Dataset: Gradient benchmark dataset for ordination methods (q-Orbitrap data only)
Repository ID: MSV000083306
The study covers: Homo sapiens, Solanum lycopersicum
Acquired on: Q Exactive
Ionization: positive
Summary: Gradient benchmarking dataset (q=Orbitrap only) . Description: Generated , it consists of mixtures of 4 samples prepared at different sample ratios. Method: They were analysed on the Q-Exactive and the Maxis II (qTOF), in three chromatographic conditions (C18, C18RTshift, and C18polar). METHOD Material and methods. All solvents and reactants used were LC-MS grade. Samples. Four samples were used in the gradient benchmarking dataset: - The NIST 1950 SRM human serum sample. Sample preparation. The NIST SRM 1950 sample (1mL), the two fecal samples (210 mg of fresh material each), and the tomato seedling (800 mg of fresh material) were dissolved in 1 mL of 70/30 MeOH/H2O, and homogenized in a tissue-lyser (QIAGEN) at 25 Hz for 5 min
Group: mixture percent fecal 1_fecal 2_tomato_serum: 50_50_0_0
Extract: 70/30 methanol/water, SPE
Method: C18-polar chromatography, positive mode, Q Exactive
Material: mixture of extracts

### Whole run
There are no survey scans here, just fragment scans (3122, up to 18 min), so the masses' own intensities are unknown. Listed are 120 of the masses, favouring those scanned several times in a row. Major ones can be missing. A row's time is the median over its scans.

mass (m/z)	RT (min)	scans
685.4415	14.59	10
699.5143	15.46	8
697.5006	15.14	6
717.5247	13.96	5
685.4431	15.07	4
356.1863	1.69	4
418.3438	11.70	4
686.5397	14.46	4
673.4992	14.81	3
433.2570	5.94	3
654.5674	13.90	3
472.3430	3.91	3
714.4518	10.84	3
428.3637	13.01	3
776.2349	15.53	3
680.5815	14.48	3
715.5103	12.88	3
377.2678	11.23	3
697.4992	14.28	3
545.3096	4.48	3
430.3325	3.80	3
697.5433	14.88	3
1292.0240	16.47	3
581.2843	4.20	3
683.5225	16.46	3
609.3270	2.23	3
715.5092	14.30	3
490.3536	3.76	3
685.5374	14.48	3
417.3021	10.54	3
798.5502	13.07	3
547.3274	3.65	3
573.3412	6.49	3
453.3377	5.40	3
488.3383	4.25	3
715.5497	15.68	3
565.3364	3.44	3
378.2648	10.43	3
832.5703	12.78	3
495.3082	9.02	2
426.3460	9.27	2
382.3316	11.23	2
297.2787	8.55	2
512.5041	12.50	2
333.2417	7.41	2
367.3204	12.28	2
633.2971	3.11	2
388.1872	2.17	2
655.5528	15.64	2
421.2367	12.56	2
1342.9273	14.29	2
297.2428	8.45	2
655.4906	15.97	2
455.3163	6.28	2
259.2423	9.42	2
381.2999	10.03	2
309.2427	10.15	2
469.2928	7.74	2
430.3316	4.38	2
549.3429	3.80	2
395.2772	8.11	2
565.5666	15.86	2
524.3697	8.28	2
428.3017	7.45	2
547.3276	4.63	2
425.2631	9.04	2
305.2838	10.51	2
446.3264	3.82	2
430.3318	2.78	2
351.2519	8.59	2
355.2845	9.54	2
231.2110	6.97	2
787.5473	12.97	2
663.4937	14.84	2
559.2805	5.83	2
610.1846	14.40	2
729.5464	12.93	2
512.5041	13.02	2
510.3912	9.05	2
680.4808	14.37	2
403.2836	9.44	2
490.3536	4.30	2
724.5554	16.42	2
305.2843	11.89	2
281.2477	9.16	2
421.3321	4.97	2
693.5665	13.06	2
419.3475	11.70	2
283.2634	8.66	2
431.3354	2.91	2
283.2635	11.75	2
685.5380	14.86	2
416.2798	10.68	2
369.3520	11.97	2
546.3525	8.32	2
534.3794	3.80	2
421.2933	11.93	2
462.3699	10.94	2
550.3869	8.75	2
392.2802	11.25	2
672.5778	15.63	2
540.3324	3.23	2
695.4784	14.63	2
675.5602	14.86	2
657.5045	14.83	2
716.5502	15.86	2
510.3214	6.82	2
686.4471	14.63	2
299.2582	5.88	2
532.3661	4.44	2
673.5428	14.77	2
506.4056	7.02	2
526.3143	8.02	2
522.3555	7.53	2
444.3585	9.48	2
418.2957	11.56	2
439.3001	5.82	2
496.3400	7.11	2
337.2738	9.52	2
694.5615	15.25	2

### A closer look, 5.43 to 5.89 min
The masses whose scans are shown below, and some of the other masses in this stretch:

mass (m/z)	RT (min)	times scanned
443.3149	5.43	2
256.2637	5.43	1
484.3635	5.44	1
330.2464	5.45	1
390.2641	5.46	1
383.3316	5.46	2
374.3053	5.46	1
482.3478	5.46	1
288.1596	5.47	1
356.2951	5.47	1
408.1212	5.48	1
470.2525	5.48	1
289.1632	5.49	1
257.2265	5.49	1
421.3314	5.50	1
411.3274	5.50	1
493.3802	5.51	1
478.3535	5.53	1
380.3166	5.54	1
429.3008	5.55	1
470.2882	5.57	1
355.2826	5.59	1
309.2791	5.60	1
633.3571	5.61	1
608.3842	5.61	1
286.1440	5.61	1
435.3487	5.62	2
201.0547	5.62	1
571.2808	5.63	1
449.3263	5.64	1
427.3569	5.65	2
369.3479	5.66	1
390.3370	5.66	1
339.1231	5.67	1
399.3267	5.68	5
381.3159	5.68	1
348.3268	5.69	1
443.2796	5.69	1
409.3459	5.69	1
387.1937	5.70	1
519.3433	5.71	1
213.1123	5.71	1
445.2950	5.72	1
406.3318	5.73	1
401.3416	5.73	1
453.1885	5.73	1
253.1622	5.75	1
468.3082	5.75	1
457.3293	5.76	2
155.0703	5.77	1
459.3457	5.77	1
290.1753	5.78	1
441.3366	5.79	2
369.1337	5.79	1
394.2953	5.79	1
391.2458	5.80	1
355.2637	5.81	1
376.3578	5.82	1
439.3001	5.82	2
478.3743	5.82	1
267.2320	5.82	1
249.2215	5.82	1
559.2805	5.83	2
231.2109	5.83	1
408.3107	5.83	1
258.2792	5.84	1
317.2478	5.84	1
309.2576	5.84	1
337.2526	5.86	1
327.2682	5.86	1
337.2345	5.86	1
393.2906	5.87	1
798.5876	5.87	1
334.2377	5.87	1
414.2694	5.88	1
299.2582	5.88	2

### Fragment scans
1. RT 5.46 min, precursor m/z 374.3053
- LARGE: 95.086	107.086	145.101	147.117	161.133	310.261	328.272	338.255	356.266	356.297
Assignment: Fragments with one fitting formula: 161.133 C12H17+, 147.117 C11H15+, 145.101 C11H13+, 107.086 C8H11+, 95.086 C7H11+. No formula scored well. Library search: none.

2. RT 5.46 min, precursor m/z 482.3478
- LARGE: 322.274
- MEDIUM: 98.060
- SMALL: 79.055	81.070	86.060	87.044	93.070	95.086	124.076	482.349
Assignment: Tentative formulas, best first: C27H48NO6+ 0.89. Assuming C27H48NO6+: fragment formulas: 322.274 C20H36NO2+, 124.076 C7H10NO+, 98.060 C5H8NO+, 95.086 C7H11+, 93.070 C7H9+, 87.044 C4H7O2+, 86.060 C4H8NO+, 81.070 C6H9+, 79.055 C6H7+. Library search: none.

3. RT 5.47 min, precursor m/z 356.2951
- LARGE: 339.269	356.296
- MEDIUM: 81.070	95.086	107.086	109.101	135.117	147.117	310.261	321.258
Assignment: Ion formula probably C24H38NO+. Confidence 0.68.
Possible structures (probability):
CC(CCC(N)=O)C1CCC2C3CCC4CC(O)CCC4(C)C3CC(O)C12C as [M+H-2H2O]+, p=0.22
CC(CCC(N)=O)C1CCC2C3CC=C4CC(O)CCC4(C)C3CCC12C as [M+H-H2O]+, p=0.03
not listed, p=0.75
Peak assignments:
81.070 C6H9+
95.086 C7H11+
107.086 C8H11+
109.101 C8H13+
147.117 C11H15+
321.258 C24H33+ (loss of H2O + NH3)
339.269 C24H35O+ (loss of NH3)
356.296 C24H38NO+ (precursor)

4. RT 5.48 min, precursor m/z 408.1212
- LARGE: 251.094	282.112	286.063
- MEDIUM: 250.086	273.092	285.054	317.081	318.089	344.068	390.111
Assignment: Ion C20H23ClNO6+, likely [M+H]+ of C20H22ClNO6; structure open. Confidence 0.83.
Possible structures for C20H22ClNO6 [M+H]+ (probability):
CCOC(=O)C1C2=COCCN2C(C)=C(C(=O)OC)C1(O)c1ccccc1Cl (in silico), p=0.15
not listed, p=0.85
Peak assignments:
251.094 C16H13NO2+•
273.092 C19H13O2+
282.112 C17H16NO3+
285.054 C16H12ClNO2+•
286.063 C16H13ClNO2+
317.081 C17H16ClNO3+•
318.089 C17H17ClNO3+ (loss of C3H6O3)
344.068 C18H15ClNO4+
390.111 C20H21ClNO5+ (loss of H2O)

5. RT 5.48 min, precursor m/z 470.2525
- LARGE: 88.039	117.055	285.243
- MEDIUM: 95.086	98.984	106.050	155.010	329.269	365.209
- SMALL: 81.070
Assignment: Likely the lipid LPS 14:0 (C20H40NO9P, [M+H]+). Confidence 0.82.
Peak assignments:
81.070 C6H9+
88.039 C3H6NO2+
95.086 C7H11+
98.984 H4O4P+
106.050 C3H8NO3+
117.055 C5H9O3+
155.010 C3H8O5P+
285.243 C17H33O3+
329.269 C19H37O4+
365.209 C17H34O6P+

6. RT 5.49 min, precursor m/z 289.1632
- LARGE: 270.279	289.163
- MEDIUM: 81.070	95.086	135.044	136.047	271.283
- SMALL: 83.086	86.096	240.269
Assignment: The ion is C17H22NO3+. What was isolated is the M+1 isotope of that ion.

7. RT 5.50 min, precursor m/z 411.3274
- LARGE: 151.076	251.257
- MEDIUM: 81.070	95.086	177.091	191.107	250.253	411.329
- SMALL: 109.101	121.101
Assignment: Tentatively beta-Tocotrienol, CC(C)=CCCC(C)=CCCC(C)=CCCC1(C)CCc2c(C)c(O)cc(C)c2O1 or a related isomer (C28H42O2, [M+H]+). Confidence 0.51.
Possible structures for C28H42O2 [M+H]+ (probability):
beta-Tocotrienol, CC(C)=CCCC(C)=CCCC(C)=CCCC1(C)CCc2c(C)c(O)cc(C)c2O1, p=0.23
gamma-Tocotrienol, CC(C)=CCCC(C)=CCCC(C)=CCCC1(C)CCc2cc(O)c(C)c(C)c2O1, p=0.22
CC(C)=CCCC(C)=CCCC(C)=CCCC1(C)CCc2c(cc(C)c(O)c2C)O1, p=0.10
CC(C)=CCCC(C)=CCCC(C)=CCCC1(C)CCc2cc(C)c(C)c(O)c2O1, p=0.07
CC(C)=CCCC(C)=CCCC(C)=CCCC1(C)COc2c(cc(O)c(C)c2C)C1, p=0.06
not listed, p=0.32
Peak assignments:
81.070 C6H9+
95.086 C7H11+
109.101 C8H13+
151.076 C9H11O2+
177.091 C11H13O2+
191.107 C12H15O2+
411.329 C28H43O2+ (precursor)

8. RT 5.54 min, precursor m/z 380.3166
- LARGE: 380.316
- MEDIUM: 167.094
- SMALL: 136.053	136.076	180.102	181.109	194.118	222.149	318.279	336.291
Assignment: Ion formula probably C23H42NO3+. Confidence 0.67.
Peak assignments:
136.076 C8H10NO+
167.094 C9H13NO2+•
180.102 C10H14NO2+
194.118 C11H16NO2+
222.149 C13H20NO2+
318.279 C21H36NO+ (loss of C2H6O2)
336.291 C21H38NO2+ (loss of C2H4O)
380.316 C23H42NO3+ (precursor)

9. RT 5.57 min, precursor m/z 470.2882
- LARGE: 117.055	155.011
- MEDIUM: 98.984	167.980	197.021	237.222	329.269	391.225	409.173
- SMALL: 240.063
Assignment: A weak lead: LPE 16:0;O, C21H44NO8P, [M+H]+. Confidence 0.58.
Peak assignments:
98.984 H4O4P+
117.055 C5H9O3+
155.011 C3H8O5P+
197.021 C5H10O6P+
237.222 C16H29O+
240.063 C7H15NO6P+
329.269 C19H37O4+
391.225 C19H36O6P+

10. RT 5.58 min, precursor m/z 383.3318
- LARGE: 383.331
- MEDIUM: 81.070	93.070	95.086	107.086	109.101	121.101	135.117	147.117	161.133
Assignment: The ion is C27H43O+. Confidence 0.96.
Possible structures (probability):
24,26-dihydroxycholesterol, CC(CO)C(O)CCC(C)C1CCC2C3CC=C4CC(O)CCC4(C)C3CCC12C as [M+H-2H2O]+, p=0.04
CC(CCCC(C)C1CCC2C3CC=C4CC(O)CCC4(C)C3CCC12C)COO as [M+H-2H2O]+, p=0.04
cholest-5-en-23-yn-3beta-ol, CC(C)C#CCC(C)C1CCC2C3CC=C4CC(O)CCC4(C)C3CCC12C as [M+H]+, p=0.03
not listed, p=0.89
Peak assignments:
81.070 C6H9+
93.070 C7H9+
95.086 C7H11+
107.086 C8H11+
109.101 C8H13+
147.117 C11H15+
161.133 C12H17+
383.331 C27H43O+ (precursor)

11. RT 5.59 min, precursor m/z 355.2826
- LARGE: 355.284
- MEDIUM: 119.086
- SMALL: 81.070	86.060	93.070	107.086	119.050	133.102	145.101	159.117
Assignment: Fragments with one fitting formula: 145.101 C11H13+, 119.086 C9H11+, 107.086 C8H11+, 93.070 C7H9+, 86.060 C4H8NO+, 81.070 C6H9+. No formula scored well. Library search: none.

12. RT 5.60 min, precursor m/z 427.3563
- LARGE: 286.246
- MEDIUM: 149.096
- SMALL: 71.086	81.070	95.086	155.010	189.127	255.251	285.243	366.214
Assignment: Ion formula probably C29H47O2+. This scan alone may not settle the call. Much of the strong signal is not assigned to this ion.

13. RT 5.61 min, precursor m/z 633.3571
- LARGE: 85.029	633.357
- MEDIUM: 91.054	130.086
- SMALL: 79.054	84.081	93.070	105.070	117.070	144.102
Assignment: Fragments with one fitting formula: 144.102 C7H14NO2+, 130.086 C6H12NO2+, 117.070 C9H9+, 105.070 C8H9+, 93.070 C7H9+, 91.054 C7H7+, 85.029 C4H5O2+, 84.081 C5H10N+, 79.054 C6H7+. Often a marker: 91.054 (benzyl or tropylium); isomers are possible. Tentative formulas, best first: C34H53N2O7S+ 0.40. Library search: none.

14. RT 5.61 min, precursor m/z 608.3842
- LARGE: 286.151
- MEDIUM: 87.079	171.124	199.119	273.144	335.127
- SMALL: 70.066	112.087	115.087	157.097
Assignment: Fragments with one fitting formula: 171.124 C7H15N4O+, 157.097 C7H13N2O2+, 115.087 C5H11N2O+, 112.087 C5H10N3+, 70.066 C4H8N+. No formula scored well. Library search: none.

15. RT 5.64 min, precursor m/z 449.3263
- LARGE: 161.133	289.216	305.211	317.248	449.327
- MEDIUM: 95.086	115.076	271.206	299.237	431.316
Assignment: The ion is C27H45O5+. Confidence 0.97.
Peak assignments:
95.086 C7H11+
115.076 C6H11O2+
161.133 C12H17+
271.206 C19H27O+
289.216 C19H29O2+
299.237 C21H31O+
305.211 C19H29O3+
317.248 C21H33O2+
431.316 C27H43O4+ (loss of H2O)
449.327 C27H45O5+ (precursor)

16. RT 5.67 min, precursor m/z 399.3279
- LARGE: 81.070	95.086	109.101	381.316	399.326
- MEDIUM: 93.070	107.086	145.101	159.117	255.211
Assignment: The ion is C27H43O2+. Confidence 0.98. Class: Steroids and steroid derivatives. This scan alone may not settle the call.
Peak assignments:
81.070 C6H9+
93.070 C7H9+
95.086 C7H11+
107.086 C8H11+
109.101 C8H13+
145.101 C11H13+
159.117 C12H15+
255.211 C19H27+
381.316 C27H41O+ (loss of H2O)
399.326 C27H43O2+ (precursor)

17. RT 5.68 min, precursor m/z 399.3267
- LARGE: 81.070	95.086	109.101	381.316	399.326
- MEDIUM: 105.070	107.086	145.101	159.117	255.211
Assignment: The ion is C27H43O2+. Confidence 1.00. Class: Steroids and steroid derivatives.
Peak assignments:
81.070 C6H9+
95.086 C7H11+
105.070 C8H9+
107.086 C8H11+
109.101 C8H13+
145.101 C11H13+
159.117 C12H15+
255.211 C19H27+
381.316 C27H41O+ (loss of H2O)
399.326 C27H43O2+ (precursor)

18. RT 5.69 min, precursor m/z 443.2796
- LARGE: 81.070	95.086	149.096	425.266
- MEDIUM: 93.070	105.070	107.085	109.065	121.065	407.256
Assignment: Fragments with one fitting formula: 149.096 C10H13O+, 121.065 C8H9O+, 109.065 C7H9O+, 107.085 C8H11+, 105.070 C8H9+, 95.086 C7H11+, 93.070 C7H9+, 81.070 C6H9+. No formula scored well. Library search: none.

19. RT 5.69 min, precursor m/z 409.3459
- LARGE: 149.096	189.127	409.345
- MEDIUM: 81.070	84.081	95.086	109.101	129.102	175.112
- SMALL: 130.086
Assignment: Fragments with one fitting formula: 149.096 C10H13O+, 130.086 C6H12NO2+, 129.102 C6H13N2O+, 109.101 C8H13+, 95.086 C7H11+, 84.081 C5H10N+, 81.070 C6H9+. Often a marker: 84.081 (lysine or pipecolate immonium); isomers are possible. No formula scored well. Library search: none.

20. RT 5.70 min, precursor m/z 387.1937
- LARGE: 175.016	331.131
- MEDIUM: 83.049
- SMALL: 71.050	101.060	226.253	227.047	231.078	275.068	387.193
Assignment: Ion formula probably C21H27N2O5+.

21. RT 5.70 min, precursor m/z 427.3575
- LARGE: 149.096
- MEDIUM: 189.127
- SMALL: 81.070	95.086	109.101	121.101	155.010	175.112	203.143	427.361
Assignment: Ion C29H47O2+, likely [M+H]+ of C29H46O2; structure open. Confidence 0.83. Class: Prenol lipids.
Possible structures for C29H46O2 [M+H]+ (probability):
CC(C)=CCCC(C)=CCCC(C)CCCC1(C)CCc2c(C)c(O)c(C)c(C)c2O1, p=0.14
CC(=CCCC1(C)CCc2c(C)cc(C)c(C)c2O1)CCC=C(C)CCCC(C)CO (in silico), p=0.09
not listed, p=0.77
Peak assignments:
81.070 C6H9+
95.086 C7H11+
109.101 C8H13+
149.096 C10H13O+
175.112 C12H15O+
189.127 C13H17O+
203.143 C14H19O+
427.361 C29H47O2+ (precursor)

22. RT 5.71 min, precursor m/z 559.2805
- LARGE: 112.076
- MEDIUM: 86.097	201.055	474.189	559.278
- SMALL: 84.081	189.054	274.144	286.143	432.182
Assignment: Ion C33H39N2O6+, likely [M+H]+ of C33H38N2O6; structure open. Confidence 0.97. Class: Benzodioxoles.
Peak assignments:
84.081 C5H10N+
86.097 C5H12N+
112.076 C6H10NO+
189.054 C11H9O3+
201.055 C12H9O3+
274.144 C16H20NO3+
286.143 C17H20NO3+
432.182 C26H26NO5+
559.278 C33H39N2O6+ (precursor)

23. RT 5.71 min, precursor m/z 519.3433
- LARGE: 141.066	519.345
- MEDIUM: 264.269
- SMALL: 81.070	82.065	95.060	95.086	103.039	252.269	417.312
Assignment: Tentative formulas, best first: C29H47N2O6+ 0.72. Assuming C29H47N2O6+: fragment formulas: 417.312 C25H41N2O3+, 264.269 C18H34N+, 252.269 C17H34N+, 141.066 C6H9N2O2+, 95.060 C5H7N2+. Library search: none.

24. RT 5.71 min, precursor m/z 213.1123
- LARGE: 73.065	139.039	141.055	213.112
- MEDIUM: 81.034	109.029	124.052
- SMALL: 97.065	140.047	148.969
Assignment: Ion C11H17O4+, likely [M+H]+ of C11H16O4; structure open. Confidence 0.83.
Peak assignments:
73.065 C4H9O+
81.034 C5H5O+
97.065 C6H9O+
109.029 C6H5O2+
124.052 C7H8O2+•
139.039 C7H7O3+ (loss of C4H10O)
141.055 C7H9O3+ (loss of C4H8O)
213.112 C11H17O4+ (precursor)

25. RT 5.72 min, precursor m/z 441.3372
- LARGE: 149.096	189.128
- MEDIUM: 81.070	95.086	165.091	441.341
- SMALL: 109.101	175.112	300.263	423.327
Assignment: The ion is C29H45O3+. Confidence 1.00.
Peak assignments:
81.070 C6H9+
95.086 C7H11+
109.101 C8H13+
149.096 C10H13O+
165.091 C10H13O2+
175.112 C12H15O+
189.128 C13H17O+
423.327 C29H43O2+ (loss of H2O)
441.341 C29H45O3+ (precursor)

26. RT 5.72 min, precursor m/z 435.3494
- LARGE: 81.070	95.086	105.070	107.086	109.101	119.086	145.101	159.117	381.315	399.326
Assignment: Likely Latimerol, CC(CCCC(CO)CO)C1CCC2C3C(O)CC4CC(O)CCC4(C)C3CC(O)C12C or a close isomer (C27H48O5, [M+H-H2O]+). Confidence 0.82. Class: Steroids and steroid derivatives.
Peak assignments:
81.070 C6H9+
95.086 C7H11+
105.070 C8H9+
107.086 C8H11+
109.101 C8H13+
119.086 C9H11+
145.101 C11H13+
159.117 C12H15+
381.315 C27H41O+ (loss of 3 H2O)
399.326 C27H43O2+ (loss of 2 H2O)

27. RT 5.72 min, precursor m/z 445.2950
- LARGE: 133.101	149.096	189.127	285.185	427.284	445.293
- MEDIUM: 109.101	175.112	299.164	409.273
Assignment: The ion is C27H41O5+. Confidence 0.99.
Peak assignments:
109.101 C8H13+
133.101 C10H13+
149.096 C10H13O+
175.112 C12H15O+
189.127 C13H17O+
285.185 C19H25O2+
299.164 C19H23O3+
409.273 C27H37O3+ (loss of 2 H2O)
427.284 C27H39O4+ (loss of H2O)
445.293 C27H41O5+ (precursor)

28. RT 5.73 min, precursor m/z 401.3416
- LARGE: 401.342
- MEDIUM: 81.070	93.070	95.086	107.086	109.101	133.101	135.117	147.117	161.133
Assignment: Level 3: related to the [M+H-H2O]+ ion of 24(S)-hydroxycholesterol, CC(C)C(O)CCC(C)C1CCC2C3CC=C4CC(O)CCC4(C)C3CCC12C, with +O (+15.9949 Da). Ion formula C27H45O2+. Probably an extra oxygen (hydroxylated or oxidized form); the site is not known. Treat the relationship as a lead only.
Peak assignments:
81.070 C6H9+
93.070 C7H9+
95.086 C7H11+
107.086 C8H11+
109.101 C8H13+
133.101 C10H13+
147.117 C11H15+
161.133 C12H17+
401.342 C27H45O2+ (precursor)

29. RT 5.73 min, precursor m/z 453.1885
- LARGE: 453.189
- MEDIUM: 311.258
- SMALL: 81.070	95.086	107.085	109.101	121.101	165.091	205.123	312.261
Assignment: Fragments with one fitting formula: 109.101 C8H13+, 107.085 C8H11+, 95.086 C7H11+, 81.070 C6H9+. No formula scored well. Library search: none.

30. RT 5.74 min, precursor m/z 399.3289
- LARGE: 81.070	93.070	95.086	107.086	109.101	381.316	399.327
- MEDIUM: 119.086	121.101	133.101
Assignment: Ion formula probably C27H43O2+. Confidence 0.80.
Peak assignments:
81.070 C6H9+
93.070 C7H9+
95.086 C7H11+
107.086 C8H11+
109.101 C8H13+
119.086 C9H11+
133.101 C10H13+
381.316 C27H41O+ (loss of H2O)
399.327 C27H43O2+ (precursor)

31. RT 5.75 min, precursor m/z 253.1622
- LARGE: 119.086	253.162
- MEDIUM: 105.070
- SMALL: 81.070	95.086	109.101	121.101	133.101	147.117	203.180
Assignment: Ion formula probably C15H25OS+. Confidence 0.58.
Peak assignments:
81.070 C6H9+
95.086 C7H11+
105.070 C8H9+
109.101 C8H13+
119.086 C9H11+
133.101 C10H13+
147.117 C11H15+
203.180 C15H23+ (loss of H2OS)
253.162 C15H25OS+ (precursor)

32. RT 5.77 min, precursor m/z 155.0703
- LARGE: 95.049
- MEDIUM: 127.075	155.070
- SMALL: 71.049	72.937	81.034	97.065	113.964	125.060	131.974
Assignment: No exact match. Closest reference: 3,4-Dimethoxy-5-hydroxybenzaldehyde, COc1cc(C=O)cc(O)c1OC ([M+H]+ 183.0652), shifted by -27.9949 (-CO). That gives C8H10O3 ([M+H]+). The formula is firmer than the structure.
Peak assignments:
95.049 C6H7O+ (loss of C2H4O2)
127.075 C7H11O2+ (loss of CO)
155.070 C8H11O3+ (precursor)

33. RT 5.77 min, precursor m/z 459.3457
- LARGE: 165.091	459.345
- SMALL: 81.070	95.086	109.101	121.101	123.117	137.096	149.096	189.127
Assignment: Ion C29H47O4+, likely [M+H]+ of C29H46O4; structure open. Confidence 0.70. Class: Prenol lipids.
Possible structures for C29H46O4 [M+H]+ (probability):
CC(=CCCC(C)CCCC(C)CCCC1(C)CCc2c(C)c(O)c(C)c(C)c2O1)C(=O)O (in silico), p=0.14
Cc1c(C)c2c(c(C=O)c1O)CCC(C)(C(=O)CCC(C)CCCC(C)CCCC(C)C)O2, p=0.10
not listed, p=0.76
Peak assignments:
81.070 C6H9+
95.086 C7H11+
109.101 C8H13+
123.117 C9H15+
137.096 C9H13O+
149.096 C10H13O+
165.091 C10H13O2+
189.127 C13H17O+
459.345 C29H47O4+ (precursor)

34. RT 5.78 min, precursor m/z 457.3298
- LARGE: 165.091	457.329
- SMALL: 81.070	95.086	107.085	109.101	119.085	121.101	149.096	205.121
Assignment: Ion C29H45O4+, likely [M+H]+ of C29H44O4; structure open. Confidence 0.76.
Possible structures for C29H44O4 [M+H]+ (probability):
CC(=CCCC(C)=CCCC1(C)CCc2c(C)c(O)c(C)c(C)c2O1)CCC=C(CO)CO, p=0.15
CC(=CCCC1(C)CCc2c(C)c(O)c(C)c(C)c2O1)CCC=C(C)CCCC(C)C(=O)O (in silico), p=0.05
not listed, p=0.80
Peak assignments:
81.070 C6H9+
95.086 C7H11+
107.085 C8H11+
109.101 C8H13+
119.085 C9H11+
149.096 C10H13O+
165.091 C10H13O2+
457.329 C29H45O4+ (precursor)

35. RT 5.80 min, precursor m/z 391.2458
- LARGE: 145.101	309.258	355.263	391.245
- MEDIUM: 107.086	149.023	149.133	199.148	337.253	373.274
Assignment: Ion C21H36NaO5+, likely [M+Na]+ of C21H36O5; structure open. Confidence 0.78.
Peak assignments:
107.086 C8H11+
145.101 C11H13+
149.023 C8H5O3+
149.133 C11H17+
199.148 C15H19+
391.245 C21H36NaO5+ (precursor)

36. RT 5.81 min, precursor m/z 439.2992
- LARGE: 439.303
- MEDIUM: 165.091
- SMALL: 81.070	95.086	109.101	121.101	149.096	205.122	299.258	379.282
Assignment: Fragments with one fitting formula: 149.096 C10H13O+, 109.101 C8H13+, 95.086 C7H11+, 81.070 C6H9+. No formula scored well. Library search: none.

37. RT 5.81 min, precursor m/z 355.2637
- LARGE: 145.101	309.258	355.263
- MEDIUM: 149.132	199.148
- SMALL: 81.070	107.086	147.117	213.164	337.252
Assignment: The ion is C24H35O2+. Confidence 1.00. Class: Steroids and steroid derivatives. Possibly formed in the source.
Peak assignments:
81.070 C6H9+
107.086 C8H11+
145.101 C11H13+
147.117 C11H15+
149.132 C11H17+
199.148 C15H19+
213.164 C16H21+
309.258 C23H33+ (loss of CH2O2)
337.252 C24H33O+ (loss of H2O)
355.263 C24H35O2+ (precursor)

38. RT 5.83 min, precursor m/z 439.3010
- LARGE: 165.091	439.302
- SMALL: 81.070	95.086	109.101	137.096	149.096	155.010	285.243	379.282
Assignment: Fragments with one fitting formula: 165.091 C10H13O2+, 149.096 C10H13O+, 137.096 C9H13O+, 109.101 C8H13+, 95.086 C7H11+, 81.070 C6H9+. Tentative formulas, best first: C22H48O4PS+ 0.44. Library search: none.

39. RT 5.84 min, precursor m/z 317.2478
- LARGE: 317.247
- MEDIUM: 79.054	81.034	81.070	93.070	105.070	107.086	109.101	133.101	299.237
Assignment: The ion is C21H33O2+. Confidence 0.96.
Peak assignments:
79.054 C6H7+
81.034 C5H5O+
81.070 C6H9+
93.070 C7H9+
105.070 C8H9+
107.086 C8H11+
109.101 C8H13+
133.101 C10H13+
299.237 C21H31O+ (loss of H2O)
317.247 C21H33O2+ (precursor)

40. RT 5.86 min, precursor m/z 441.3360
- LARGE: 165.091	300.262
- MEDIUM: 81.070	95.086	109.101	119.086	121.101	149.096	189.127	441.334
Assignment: The ion is C29H45O3+. Confidence 0.98.
Peak assignments:
81.070 C6H9+
95.086 C7H11+
109.101 C8H13+
119.086 C9H11+
149.096 C10H13O+
165.091 C10H13O2+
189.127 C13H17O+
441.334 C29H45O3+ (precursor)

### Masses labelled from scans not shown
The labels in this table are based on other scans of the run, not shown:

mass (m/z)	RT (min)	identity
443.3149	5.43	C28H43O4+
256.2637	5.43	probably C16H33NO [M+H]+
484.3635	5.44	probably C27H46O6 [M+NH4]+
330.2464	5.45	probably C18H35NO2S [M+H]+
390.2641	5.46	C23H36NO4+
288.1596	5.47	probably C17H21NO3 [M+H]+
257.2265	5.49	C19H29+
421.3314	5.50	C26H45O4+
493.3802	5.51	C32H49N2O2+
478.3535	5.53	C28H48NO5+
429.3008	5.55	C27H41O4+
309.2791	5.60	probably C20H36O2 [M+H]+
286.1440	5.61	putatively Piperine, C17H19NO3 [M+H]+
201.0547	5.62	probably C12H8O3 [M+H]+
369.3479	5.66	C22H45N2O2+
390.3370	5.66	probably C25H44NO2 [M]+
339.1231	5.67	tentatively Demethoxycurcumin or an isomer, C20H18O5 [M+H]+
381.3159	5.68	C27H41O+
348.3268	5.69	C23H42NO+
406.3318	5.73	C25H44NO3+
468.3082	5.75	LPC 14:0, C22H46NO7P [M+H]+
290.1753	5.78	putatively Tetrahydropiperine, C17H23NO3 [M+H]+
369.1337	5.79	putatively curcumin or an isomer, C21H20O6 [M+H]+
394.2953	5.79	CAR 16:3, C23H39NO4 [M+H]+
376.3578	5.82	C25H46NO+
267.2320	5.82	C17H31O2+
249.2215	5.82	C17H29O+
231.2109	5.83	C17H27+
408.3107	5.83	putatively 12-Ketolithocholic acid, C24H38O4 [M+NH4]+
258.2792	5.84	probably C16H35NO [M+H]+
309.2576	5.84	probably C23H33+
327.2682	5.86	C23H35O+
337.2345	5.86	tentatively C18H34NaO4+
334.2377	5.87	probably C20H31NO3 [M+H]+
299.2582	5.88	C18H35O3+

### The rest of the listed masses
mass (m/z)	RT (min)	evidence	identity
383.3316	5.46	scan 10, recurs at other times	C27H43O+ (perhaps background, or a peak's tail)
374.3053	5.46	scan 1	unassigned
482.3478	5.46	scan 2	unassigned
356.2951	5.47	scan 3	tentatively C24H38NO+
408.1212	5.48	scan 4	probably C20H22ClNO6 [M+H]+
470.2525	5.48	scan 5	likely LPS 14:0, C20H40NO9P [M+H]+
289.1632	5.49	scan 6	perhaps an isotope peak of C17H22NO3+
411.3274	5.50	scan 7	tentatively beta-Tocotrienol or an isomer, C28H42O2 [M+H]+
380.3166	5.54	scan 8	tentatively C23H42NO3+
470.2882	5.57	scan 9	tentatively LPE 16:0;O, C21H44NO8P [M+H]+
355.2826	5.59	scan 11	unassigned
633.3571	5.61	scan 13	unassigned
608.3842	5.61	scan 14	unassigned
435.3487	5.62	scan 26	likely Latimerol or an isomer, C27H48O5 [M+H-H2O]+
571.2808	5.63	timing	probably [2M+H]+ of the molecule that gives 286.1440 (putatively Piperine)
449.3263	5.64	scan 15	C27H45O5+
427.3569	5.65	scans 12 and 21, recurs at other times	probably C29H46O2 [M+H]+ (perhaps background, or a peak's tail)
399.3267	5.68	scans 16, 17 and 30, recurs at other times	probably C27H43O2+ (perhaps background, or a peak's tail)
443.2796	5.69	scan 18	unassigned
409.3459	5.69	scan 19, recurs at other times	unassigned (perhaps background, or a peak's tail)
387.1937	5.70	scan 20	tentatively C21H27N2O5+
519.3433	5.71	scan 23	unassigned
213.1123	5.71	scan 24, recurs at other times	probably C11H16O4 [M+H]+ (perhaps background, or a peak's tail)
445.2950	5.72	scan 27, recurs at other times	C27H41O5+ (perhaps background, or a peak's tail)
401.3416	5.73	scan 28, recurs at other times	C27H45O2+ (perhaps background, or a peak's tail)
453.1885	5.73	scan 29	unassigned
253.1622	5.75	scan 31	tentatively C15H25OS+
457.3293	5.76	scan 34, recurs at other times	probably C29H44O4 [M+H]+ (perhaps background, or a peak's tail)
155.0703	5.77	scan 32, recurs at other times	probably C8H10O3 [M+H]+ (perhaps background, or a peak's tail)
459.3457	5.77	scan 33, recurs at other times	probably C29H46O4 [M+H]+ (perhaps background, or a peak's tail)
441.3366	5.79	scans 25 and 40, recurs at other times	C29H45O3+ (perhaps background, or a peak's tail)
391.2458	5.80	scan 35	probably C21H36O5 [M+Na]+
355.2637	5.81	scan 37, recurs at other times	C24H35O2+ (perhaps background, or a peak's tail)
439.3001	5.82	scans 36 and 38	unassigned
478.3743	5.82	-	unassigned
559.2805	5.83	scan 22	probably C33H38N2O6 [M+H]+
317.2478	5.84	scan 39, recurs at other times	C21H33O2+ (perhaps background, or a peak's tail)
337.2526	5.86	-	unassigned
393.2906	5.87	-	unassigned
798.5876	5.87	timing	probably [2M+NH4]+ of the molecule that gives 408.3107 (putatively 12-Ketolithocholic acid)
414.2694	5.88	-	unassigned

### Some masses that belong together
- At 5.61 min, 2 masses probably come from one molecule, putatively Piperine (C17H19NO3): 286.1440 [M+H]+ and 571.2808 [2M+H]+.
- At 5.83 min, 2 masses probably come from one molecule, putatively 12-Ketolithocholic acid (C24H38O4): 408.3107 [M+NH4]+ and 798.5876 [2M+NH4]+.